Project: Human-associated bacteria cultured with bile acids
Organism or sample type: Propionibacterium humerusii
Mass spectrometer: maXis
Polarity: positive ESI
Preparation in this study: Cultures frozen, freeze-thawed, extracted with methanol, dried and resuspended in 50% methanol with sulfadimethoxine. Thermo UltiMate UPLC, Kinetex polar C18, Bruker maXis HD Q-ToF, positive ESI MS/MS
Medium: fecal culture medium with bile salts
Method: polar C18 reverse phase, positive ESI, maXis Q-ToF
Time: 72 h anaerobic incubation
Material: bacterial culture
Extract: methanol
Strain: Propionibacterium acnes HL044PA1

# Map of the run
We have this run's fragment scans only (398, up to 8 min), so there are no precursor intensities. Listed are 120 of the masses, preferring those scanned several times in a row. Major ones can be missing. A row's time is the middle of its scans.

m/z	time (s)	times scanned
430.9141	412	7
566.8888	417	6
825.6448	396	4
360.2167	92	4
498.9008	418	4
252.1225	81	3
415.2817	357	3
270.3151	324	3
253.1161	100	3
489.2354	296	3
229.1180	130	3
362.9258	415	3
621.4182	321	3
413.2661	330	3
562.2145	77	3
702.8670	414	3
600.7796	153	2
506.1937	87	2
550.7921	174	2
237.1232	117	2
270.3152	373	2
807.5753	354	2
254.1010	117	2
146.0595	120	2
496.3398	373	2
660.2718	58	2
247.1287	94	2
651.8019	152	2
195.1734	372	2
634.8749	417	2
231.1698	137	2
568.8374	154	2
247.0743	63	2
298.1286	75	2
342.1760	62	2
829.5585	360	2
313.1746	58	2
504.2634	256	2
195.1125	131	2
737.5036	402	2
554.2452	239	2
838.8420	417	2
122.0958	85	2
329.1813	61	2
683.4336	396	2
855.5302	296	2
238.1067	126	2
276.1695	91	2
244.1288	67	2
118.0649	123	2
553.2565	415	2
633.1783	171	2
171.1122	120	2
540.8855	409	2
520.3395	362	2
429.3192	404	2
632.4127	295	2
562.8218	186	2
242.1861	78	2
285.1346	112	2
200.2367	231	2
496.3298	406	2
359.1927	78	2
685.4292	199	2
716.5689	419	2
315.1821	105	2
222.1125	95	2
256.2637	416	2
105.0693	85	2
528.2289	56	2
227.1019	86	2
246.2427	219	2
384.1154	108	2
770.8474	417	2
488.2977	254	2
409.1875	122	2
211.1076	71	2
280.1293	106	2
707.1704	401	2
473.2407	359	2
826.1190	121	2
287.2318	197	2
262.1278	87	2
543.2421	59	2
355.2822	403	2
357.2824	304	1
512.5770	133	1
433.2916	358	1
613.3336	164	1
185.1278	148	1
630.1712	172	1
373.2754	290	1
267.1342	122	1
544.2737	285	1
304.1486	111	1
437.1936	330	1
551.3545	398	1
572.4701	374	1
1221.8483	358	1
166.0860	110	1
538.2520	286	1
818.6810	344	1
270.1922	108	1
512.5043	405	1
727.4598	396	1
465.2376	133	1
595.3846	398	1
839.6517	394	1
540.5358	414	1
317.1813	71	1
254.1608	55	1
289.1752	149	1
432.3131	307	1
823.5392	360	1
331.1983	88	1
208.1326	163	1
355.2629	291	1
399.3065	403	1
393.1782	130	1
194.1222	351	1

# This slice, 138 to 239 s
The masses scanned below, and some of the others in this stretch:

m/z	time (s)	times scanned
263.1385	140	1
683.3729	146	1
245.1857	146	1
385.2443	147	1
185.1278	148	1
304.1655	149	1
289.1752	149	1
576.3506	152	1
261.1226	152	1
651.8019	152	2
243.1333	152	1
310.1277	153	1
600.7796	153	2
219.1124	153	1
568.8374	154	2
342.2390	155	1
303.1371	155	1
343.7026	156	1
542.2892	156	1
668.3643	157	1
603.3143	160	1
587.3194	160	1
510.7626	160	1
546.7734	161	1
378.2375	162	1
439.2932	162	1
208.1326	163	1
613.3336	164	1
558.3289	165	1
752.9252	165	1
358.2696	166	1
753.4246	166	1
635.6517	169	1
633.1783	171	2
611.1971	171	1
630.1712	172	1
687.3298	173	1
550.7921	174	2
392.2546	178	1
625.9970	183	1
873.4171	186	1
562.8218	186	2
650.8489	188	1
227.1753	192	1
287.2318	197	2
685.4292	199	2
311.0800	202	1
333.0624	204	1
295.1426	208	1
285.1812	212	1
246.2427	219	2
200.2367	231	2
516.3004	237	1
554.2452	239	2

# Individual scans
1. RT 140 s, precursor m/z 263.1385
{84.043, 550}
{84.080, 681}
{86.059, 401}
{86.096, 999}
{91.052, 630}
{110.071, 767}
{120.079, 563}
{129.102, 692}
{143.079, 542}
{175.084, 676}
Composition C14H19N2O3+; not identified further. This scan alone may not settle the call.

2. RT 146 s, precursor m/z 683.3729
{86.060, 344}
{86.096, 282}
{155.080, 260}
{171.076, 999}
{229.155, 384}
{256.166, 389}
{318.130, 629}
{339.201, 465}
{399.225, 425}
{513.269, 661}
Fragments with one fitting formula: 171.076 C7H11N2O3+, 86.096 C5H12N+, 86.060 C4H8NO+. Often a marker: 86.096 (leucine or isoleucine immonium); isomers are possible. Formula: undetermined. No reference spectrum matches.

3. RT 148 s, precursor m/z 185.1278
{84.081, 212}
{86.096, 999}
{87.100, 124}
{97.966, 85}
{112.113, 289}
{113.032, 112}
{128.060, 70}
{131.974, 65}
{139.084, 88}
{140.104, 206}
Best ion formula, uncertain: C9H17N2O2+. Confidence 0.80. Class: Carboxylic acids and derivatives.
Peaks:
- 84.081 C5H10N+
- 86.096 C5H12N+
- 112.113 C7H14N+

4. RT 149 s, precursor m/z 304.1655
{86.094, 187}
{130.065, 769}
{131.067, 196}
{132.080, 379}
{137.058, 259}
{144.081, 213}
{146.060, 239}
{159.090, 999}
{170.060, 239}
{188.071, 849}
C16H22N3O3+; most likely C16H21N3O3 as [M+H]+. No structure assigned. Confidence 0.96. Class: Carboxylic acids and derivatives.
Peaks:
- 130.065 C9H8N+
- 132.080 C9H10N+
- 137.058 C6H7N3O+•
- 144.081 C10H10N+
- 146.060 C9H8NO+
- 170.060 C11H8NO+
- 188.071 C11H10NO2+
Ranked candidates for C16H21N3O3 [M+H]+:
- 0.14 Val-trp, CC(C)C(N)C(=O)NC(Cc1c[nH]c2ccccc12)C(=O)O
- 0.10 tryptophylvaline, CC(C)C(NC(=O)C(N)Cc1c[nH]c2ccccc12)C(=O)O
- 0.76 none of these

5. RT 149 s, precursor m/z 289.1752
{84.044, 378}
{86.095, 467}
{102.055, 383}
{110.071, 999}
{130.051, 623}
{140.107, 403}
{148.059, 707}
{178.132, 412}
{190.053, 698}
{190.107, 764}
Composition C13H25N2O5+; not identified further. This scan alone may not settle the call.

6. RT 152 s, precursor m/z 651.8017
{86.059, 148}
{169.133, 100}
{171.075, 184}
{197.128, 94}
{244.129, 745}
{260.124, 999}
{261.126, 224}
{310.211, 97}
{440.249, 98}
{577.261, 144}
Fragments with one fitting formula: 86.059 C4H8NO+. Formula: undetermined. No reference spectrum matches.

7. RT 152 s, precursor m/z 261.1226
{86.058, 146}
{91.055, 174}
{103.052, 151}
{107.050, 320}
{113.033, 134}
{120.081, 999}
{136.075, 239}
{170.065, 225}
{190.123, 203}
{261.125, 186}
C14H17N2O3+; most likely C14H16N2O3 as [M+H]+. No structure assigned. Confidence 0.77. Class: Carboxylic acids and derivatives.
Peaks:
- 107.050 C7H7O+
- 120.081 C8H10N+
- 136.075 C8H10NO+
- 190.123 C12H16NO+
- 261.125 C14H17N2O3+ (precursor)

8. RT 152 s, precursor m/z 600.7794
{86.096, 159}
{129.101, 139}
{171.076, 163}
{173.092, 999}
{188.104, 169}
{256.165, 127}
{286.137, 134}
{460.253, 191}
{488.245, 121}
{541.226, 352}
Fragments with one fitting formula: 173.092 C7H13N2O3+, 171.076 C7H11N2O3+, 86.096 C5H12N+. Often a marker: 86.096 (leucine or isoleucine immonium); isomers are possible. Formula: undetermined. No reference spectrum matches.

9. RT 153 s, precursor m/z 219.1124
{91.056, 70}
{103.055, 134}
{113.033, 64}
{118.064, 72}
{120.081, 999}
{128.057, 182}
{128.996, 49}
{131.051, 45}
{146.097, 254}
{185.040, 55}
C12H15N2O2+; most likely C12H14N2O2 as [M+H]+. No structure assigned. This scan alone may not settle the call. Confidence 0.92.
Peaks:
- 103.055 C8H7+
- 120.081 C8H10N+
- 146.097 C10H12N+
Ranked candidates for C12H14N2O2 [M+H]+:
- 0.47 Cyclo(L-Phe-Ala), CC1NC(=O)C(Cc2ccccc2)NC1=O
- 0.53 none of these

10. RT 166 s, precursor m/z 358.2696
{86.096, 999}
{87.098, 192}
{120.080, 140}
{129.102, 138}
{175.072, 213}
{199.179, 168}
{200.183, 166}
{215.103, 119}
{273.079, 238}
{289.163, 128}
Composition C18H36N3O4+; not identified further. This scan alone may not settle the call. Confidence 0.93.
Peaks:
- 86.096 C5H12N+
- 120.080 C8H10N+
- 129.102 C6H13N2O+
- 175.072 C6H11N2O4+
- 215.103 C9H15N2O4+
Ranked candidates for C18H35N3O4 [M+H]+:
- 0.29 Leu-leu-leu, CC(C)CC(N)C(=O)NC(CC(C)C)C(=O)NC(CC(C)C)C(=O)O
- 0.09 Ile-Ile-Ile, CCC(C)C(N)C(=O)NC(C(=O)NC(C(=O)O)C(C)CC)C(C)CC
- 0.05 Leu-Ile-Ile, CCC(C)C(NC(=O)C(NC(=O)C(N)CC(C)C)C(C)CC)C(=O)O
- 0.04 Leu-Leu-Ile, CCC(C)C(NC(=O)C(CC(C)C)NC(=O)C(N)CC(C)C)C(=O)O
- 0.03 Ile-Ile-Leu, CCC(C)C(N)C(=O)NC(C(=O)NC(CC(C)C)C(=O)O)C(C)CC
- 0.50 none of these

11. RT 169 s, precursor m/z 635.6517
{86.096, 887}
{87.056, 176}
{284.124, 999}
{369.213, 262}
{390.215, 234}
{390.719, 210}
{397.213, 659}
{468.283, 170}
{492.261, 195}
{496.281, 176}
Fragments with one fitting formula: 87.056 C3H7N2O+, 86.096 C5H12N+. Often a marker: 86.096 (leucine or isoleucine immonium); isomers are possible. Formula: undetermined. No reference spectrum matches.

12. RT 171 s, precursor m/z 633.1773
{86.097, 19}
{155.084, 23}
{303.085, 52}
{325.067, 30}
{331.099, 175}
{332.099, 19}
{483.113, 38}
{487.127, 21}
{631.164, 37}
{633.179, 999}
Fragments with one fitting formula: 86.097 C5H12N+. Formula: undetermined. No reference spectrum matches.

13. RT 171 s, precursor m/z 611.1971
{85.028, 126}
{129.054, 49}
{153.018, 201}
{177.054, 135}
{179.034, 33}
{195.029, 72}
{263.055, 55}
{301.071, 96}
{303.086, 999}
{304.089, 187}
[M+H]+ of C28H34O15; a weak lead is Hesperidin, COc1ccc(C2CC(=O)c3c(O)cc(OC4OC(COC5OC(C)C(O)C(O)C5O)C(O)C(O)C4O)cc3O2)cc1O or something close to it. Confidence 0.52.
Peaks:
- 85.028 C4H5O2+
- 129.054 C6H9O3+
- 153.018 C7H5O4+
- 177.054 C10H9O3+
- 195.029 C9H7O5+
- 263.055 C13H11O6+
- 301.071 C16H13O6+
- 303.086 C16H15O6+

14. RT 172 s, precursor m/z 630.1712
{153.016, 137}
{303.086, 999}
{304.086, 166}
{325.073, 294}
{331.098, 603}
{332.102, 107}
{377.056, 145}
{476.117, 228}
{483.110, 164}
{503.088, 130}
Formula: undetermined. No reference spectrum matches.

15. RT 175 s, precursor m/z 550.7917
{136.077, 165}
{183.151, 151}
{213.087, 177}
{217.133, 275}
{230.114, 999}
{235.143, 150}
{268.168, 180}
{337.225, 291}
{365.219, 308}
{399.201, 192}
Fragments with one fitting formula: 136.077 C8H10NO+. Often a marker: 136.077 (tyrosine immonium); isomers are possible. Formula: undetermined. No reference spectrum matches.

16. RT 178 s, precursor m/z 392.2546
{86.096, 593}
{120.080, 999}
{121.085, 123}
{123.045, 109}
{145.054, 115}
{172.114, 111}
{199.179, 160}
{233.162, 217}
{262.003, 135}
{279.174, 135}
C21H34N3O4+; most likely C21H33N3O4 as [M+H]+. No structure assigned.

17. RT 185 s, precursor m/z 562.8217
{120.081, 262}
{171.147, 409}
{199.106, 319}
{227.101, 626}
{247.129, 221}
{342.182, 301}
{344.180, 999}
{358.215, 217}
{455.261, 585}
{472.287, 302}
Fragments with one fitting formula: 120.081 C8H10N+. Often a marker: 120.081 (phenylalanine immonium); isomers are possible. Formula: undetermined. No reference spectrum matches.

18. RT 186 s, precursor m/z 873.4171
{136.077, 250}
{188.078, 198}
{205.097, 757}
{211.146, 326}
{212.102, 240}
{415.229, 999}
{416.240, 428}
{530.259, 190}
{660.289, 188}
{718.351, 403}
Formula: undetermined. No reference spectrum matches.

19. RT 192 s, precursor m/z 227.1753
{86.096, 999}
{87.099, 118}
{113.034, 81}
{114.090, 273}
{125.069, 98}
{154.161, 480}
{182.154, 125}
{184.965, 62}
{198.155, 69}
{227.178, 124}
Composition C12H23N2O2+; not identified further. Confidence 0.95. Class: Carboxylic acids and derivatives. This scan alone may not settle the call.
Peaks:
- 86.096 C5H12N+
- 113.034 C4H5N2O2+
- 182.154 C11H20NO+
- 227.178 C12H23N2O2+ (precursor)
Ranked candidates:
- 0.17 Cyclo(L-leucyl-leucyl), CC(C)CC1NC(=O)C(CC(C)C)NC1=O as [M+H]+
- 0.05 Leucylleucine, CC(C)CC(N)C(=O)NC(CC(C)C)C(=O)O as [M+H-H2O]+
- 0.04 Cyclo-(Leu-Ile), CCC(C)C1N=C(O)C(CC(C)C)N=C1O as [M+H]+
- 0.74 none of these

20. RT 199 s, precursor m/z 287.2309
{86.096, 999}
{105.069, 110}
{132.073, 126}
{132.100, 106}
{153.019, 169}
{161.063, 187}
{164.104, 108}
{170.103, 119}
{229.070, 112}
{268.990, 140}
Fragments with one fitting formula: 86.096 C5H12N+. Often a marker: 86.096 (leucine or isoleucine immonium); isomers are possible. Formula: undetermined. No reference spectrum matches.

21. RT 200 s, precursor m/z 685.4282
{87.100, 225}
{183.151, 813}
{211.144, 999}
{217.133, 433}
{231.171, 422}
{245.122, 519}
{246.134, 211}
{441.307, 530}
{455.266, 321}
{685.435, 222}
[M+H]+ of C36H56N6O7; a weak lead is CCC(C)C(NC(=O)C(NC(=O)C1CCCN1C(=O)C(Cc1ccccc1)NC(=O)C1CCCN1)C(C)CC)C(=O)NC(C(=O)O)C(C)C or something close to it. Confidence 0.51. Class: Polypeptides.
Peaks:
- 211.144 C11H19N2O2+
- 217.133 C13H17N2O+
- 231.171 C11H23N2O3+
- 441.307 C22H41N4O5+
- 455.266 C25H35N4O4+
- 685.435 C36H57N6O7+ (precursor)
Ranked candidates for C36H56N6O7 [M+H]+:
- 0.15 CCC(C)C(NC(=O)C(NC(=O)C1CCCN1C(=O)C(Cc1ccccc1)NC(=O)C1CCCN1)C(C)CC)C(=O)NC(C(=O)O)C(C)C
- 0.85 none of these

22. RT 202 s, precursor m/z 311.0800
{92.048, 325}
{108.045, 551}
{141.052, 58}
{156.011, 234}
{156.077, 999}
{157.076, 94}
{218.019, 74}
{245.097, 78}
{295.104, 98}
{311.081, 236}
[M+H]+ of C12H14N4O4S; best candidate, uncertain: Sulfadimethoxine, COc1cc(NS(=O)(=O)c2ccc(N)cc2)nc(OC)n1. Confidence 0.50. Class: Benzene and substituted derivatives. This scan alone may not settle the call.
Peaks:
- 108.045 C6H6NO+
- 156.011 C6H6NO2S+
- 156.077 C6H10N3O2+
- 157.076 C10H9N2+
- 311.081 C12H15N4O4S+ (precursor)
Ranked candidates for C12H14N4O4S [M+H]+:
- 0.50 Sulfadimethoxine, COc1cc(NS(=O)(=O)c2ccc(N)cc2)nc(OC)n1
- 0.11 Sulfadoxine, COc1ncnc(NS(=O)(=O)c2ccc(N)cc2)c1OC
- 0.05 sulphamoprine, COc1cc(OC)nc(NS(=O)(=O)c2ccc(N)cc2)n1
- 0.34 none of these

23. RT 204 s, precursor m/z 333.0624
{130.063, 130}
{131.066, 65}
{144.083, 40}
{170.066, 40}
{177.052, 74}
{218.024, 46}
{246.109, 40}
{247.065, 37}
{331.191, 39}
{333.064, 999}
Appears at about the same time as scan 22, and the two masses fit one molecule, C12H14N4O4S, as [M+H]+ there and [M+Na]+ here. So this ion is probably C12H14N4NaO4S+.

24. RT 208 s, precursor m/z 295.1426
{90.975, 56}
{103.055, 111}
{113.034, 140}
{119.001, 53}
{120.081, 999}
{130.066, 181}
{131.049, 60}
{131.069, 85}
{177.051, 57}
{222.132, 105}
C18H19N2O2+; most likely C18H18N2O2 as [M+H]+. No structure assigned. This scan alone may not settle the call. Confidence 0.75.
Peaks:
- 120.081 C8H10N+
- 130.066 C9H8N+
- 131.049 C9H7O+

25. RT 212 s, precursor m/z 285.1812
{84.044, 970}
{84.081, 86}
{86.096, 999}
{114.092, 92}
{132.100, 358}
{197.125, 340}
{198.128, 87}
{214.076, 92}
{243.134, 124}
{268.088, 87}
C14H25N2O4+; most likely C14H24N2O4 as [M+H]+. No structure assigned. Confidence 0.79. Class: Carboxylic acids and derivatives.
Peaks:
- 84.044 C4H6NO+
- 84.081 C5H10N+
- 86.096 C5H12N+
- 114.092 C6H12NO+
- 243.134 C11H19N2O4+

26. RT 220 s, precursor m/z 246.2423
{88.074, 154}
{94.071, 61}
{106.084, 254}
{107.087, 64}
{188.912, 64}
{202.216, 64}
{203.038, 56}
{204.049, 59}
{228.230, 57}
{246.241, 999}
Best ion formula, uncertain: C14H32NO2+.

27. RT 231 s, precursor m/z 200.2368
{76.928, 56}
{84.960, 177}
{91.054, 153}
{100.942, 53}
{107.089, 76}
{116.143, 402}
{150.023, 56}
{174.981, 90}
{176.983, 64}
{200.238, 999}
Best ion formula, uncertain: C13H30N+.

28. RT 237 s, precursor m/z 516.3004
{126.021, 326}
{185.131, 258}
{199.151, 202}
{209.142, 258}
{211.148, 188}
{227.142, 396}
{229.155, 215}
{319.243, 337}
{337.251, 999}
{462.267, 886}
Likely Taurocholic acid, CC(CCC(=O)NCCS(=O)(=O)O)C1CCC2C3C(O)CC4CC(O)CCC4(C)C3CC(O)C12C or a close isomer (C26H45NO7S, [M+H]+). Confidence 0.74. Class: Steroids and steroid derivatives.
Peaks:
- 199.151 C12H23S+
- 209.142 C12H19NO2+•
- 211.148 C16H19+
- 227.142 C16H19O+
- 319.243 C24H31+
- 337.251 C24H33O+
- 462.267 C26H40NO4S+

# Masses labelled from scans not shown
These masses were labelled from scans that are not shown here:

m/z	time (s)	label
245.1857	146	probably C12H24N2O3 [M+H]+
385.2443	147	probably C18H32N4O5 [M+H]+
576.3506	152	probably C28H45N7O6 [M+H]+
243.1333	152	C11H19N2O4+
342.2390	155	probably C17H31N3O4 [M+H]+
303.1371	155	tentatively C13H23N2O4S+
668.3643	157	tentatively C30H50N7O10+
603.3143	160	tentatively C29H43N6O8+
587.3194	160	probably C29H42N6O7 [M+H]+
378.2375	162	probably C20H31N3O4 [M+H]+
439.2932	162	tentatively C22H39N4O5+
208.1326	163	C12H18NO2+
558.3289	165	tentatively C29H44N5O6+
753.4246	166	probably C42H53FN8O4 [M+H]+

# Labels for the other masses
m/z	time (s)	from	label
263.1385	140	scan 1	probably C14H19N2O3+
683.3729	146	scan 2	unknown
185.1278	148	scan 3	tentatively C9H17N2O2+
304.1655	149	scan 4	probably C16H21N3O3 [M+H]+
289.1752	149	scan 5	probably C13H25N2O5+
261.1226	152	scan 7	probably C14H16N2O3 [M+H]+
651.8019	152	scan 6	unknown
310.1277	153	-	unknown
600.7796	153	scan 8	unknown
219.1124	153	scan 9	probably C12H14N2O2 [M+H]+
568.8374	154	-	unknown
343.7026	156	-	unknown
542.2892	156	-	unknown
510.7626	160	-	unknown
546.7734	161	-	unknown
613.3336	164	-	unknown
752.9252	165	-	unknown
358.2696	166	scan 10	probably C18H36N3O4+
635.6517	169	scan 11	unknown
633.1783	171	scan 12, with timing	probably [M+Na]+ of the molecule that gives 611.1971 (tentatively Hesperidin or an isomer)
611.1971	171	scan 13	tentatively Hesperidin or an isomer, C28H34O15 [M+H]+
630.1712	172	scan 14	unknown
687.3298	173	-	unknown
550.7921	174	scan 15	unknown
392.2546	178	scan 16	probably C21H33N3O4 [M+H]+
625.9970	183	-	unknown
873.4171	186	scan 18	unknown
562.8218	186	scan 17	unknown
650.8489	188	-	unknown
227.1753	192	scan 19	probably C12H23N2O2+
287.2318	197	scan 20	unknown
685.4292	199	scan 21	tentatively CCC(C)C(NC(=O)C(NC(=O)C1CCCN1C(=O)C(Cc1ccccc1)NC(=O)C1CCCN1)C(C)CC)C(=O)NC(C(=O)O)C(C)C or an isomer, C36H56N6O7 [M+H]+
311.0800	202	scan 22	tentatively Sulfadimethoxine, C12H14N4O4S [M+H]+, often an added standard
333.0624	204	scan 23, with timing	probably [M+Na]+ of the molecule that gives 311.0800 (tentatively Sulfadimethoxine), often an added standard
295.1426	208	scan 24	probably C18H18N2O2 [M+H]+
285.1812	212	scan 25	probably C14H24N2O4 [M+H]+
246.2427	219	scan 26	tentatively C14H32NO2+
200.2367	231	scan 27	tentatively C13H30N+
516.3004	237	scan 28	likely Taurocholic acid or an isomer, C26H45NO7S [M+H]+
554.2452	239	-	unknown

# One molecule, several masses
- At 171 s, 2 masses probably come from one molecule, tentatively Hesperidin or an isomer (C28H34O15): 611.1971 [M+H]+ and 633.1783 [M+Na]+.
- At 202 s, 2 masses probably come from one molecule, tentatively Sulfadimethoxine (C12H14N4O4S), often an added standard: 311.0800 [M+H]+ and 333.0624 [M+Na]+.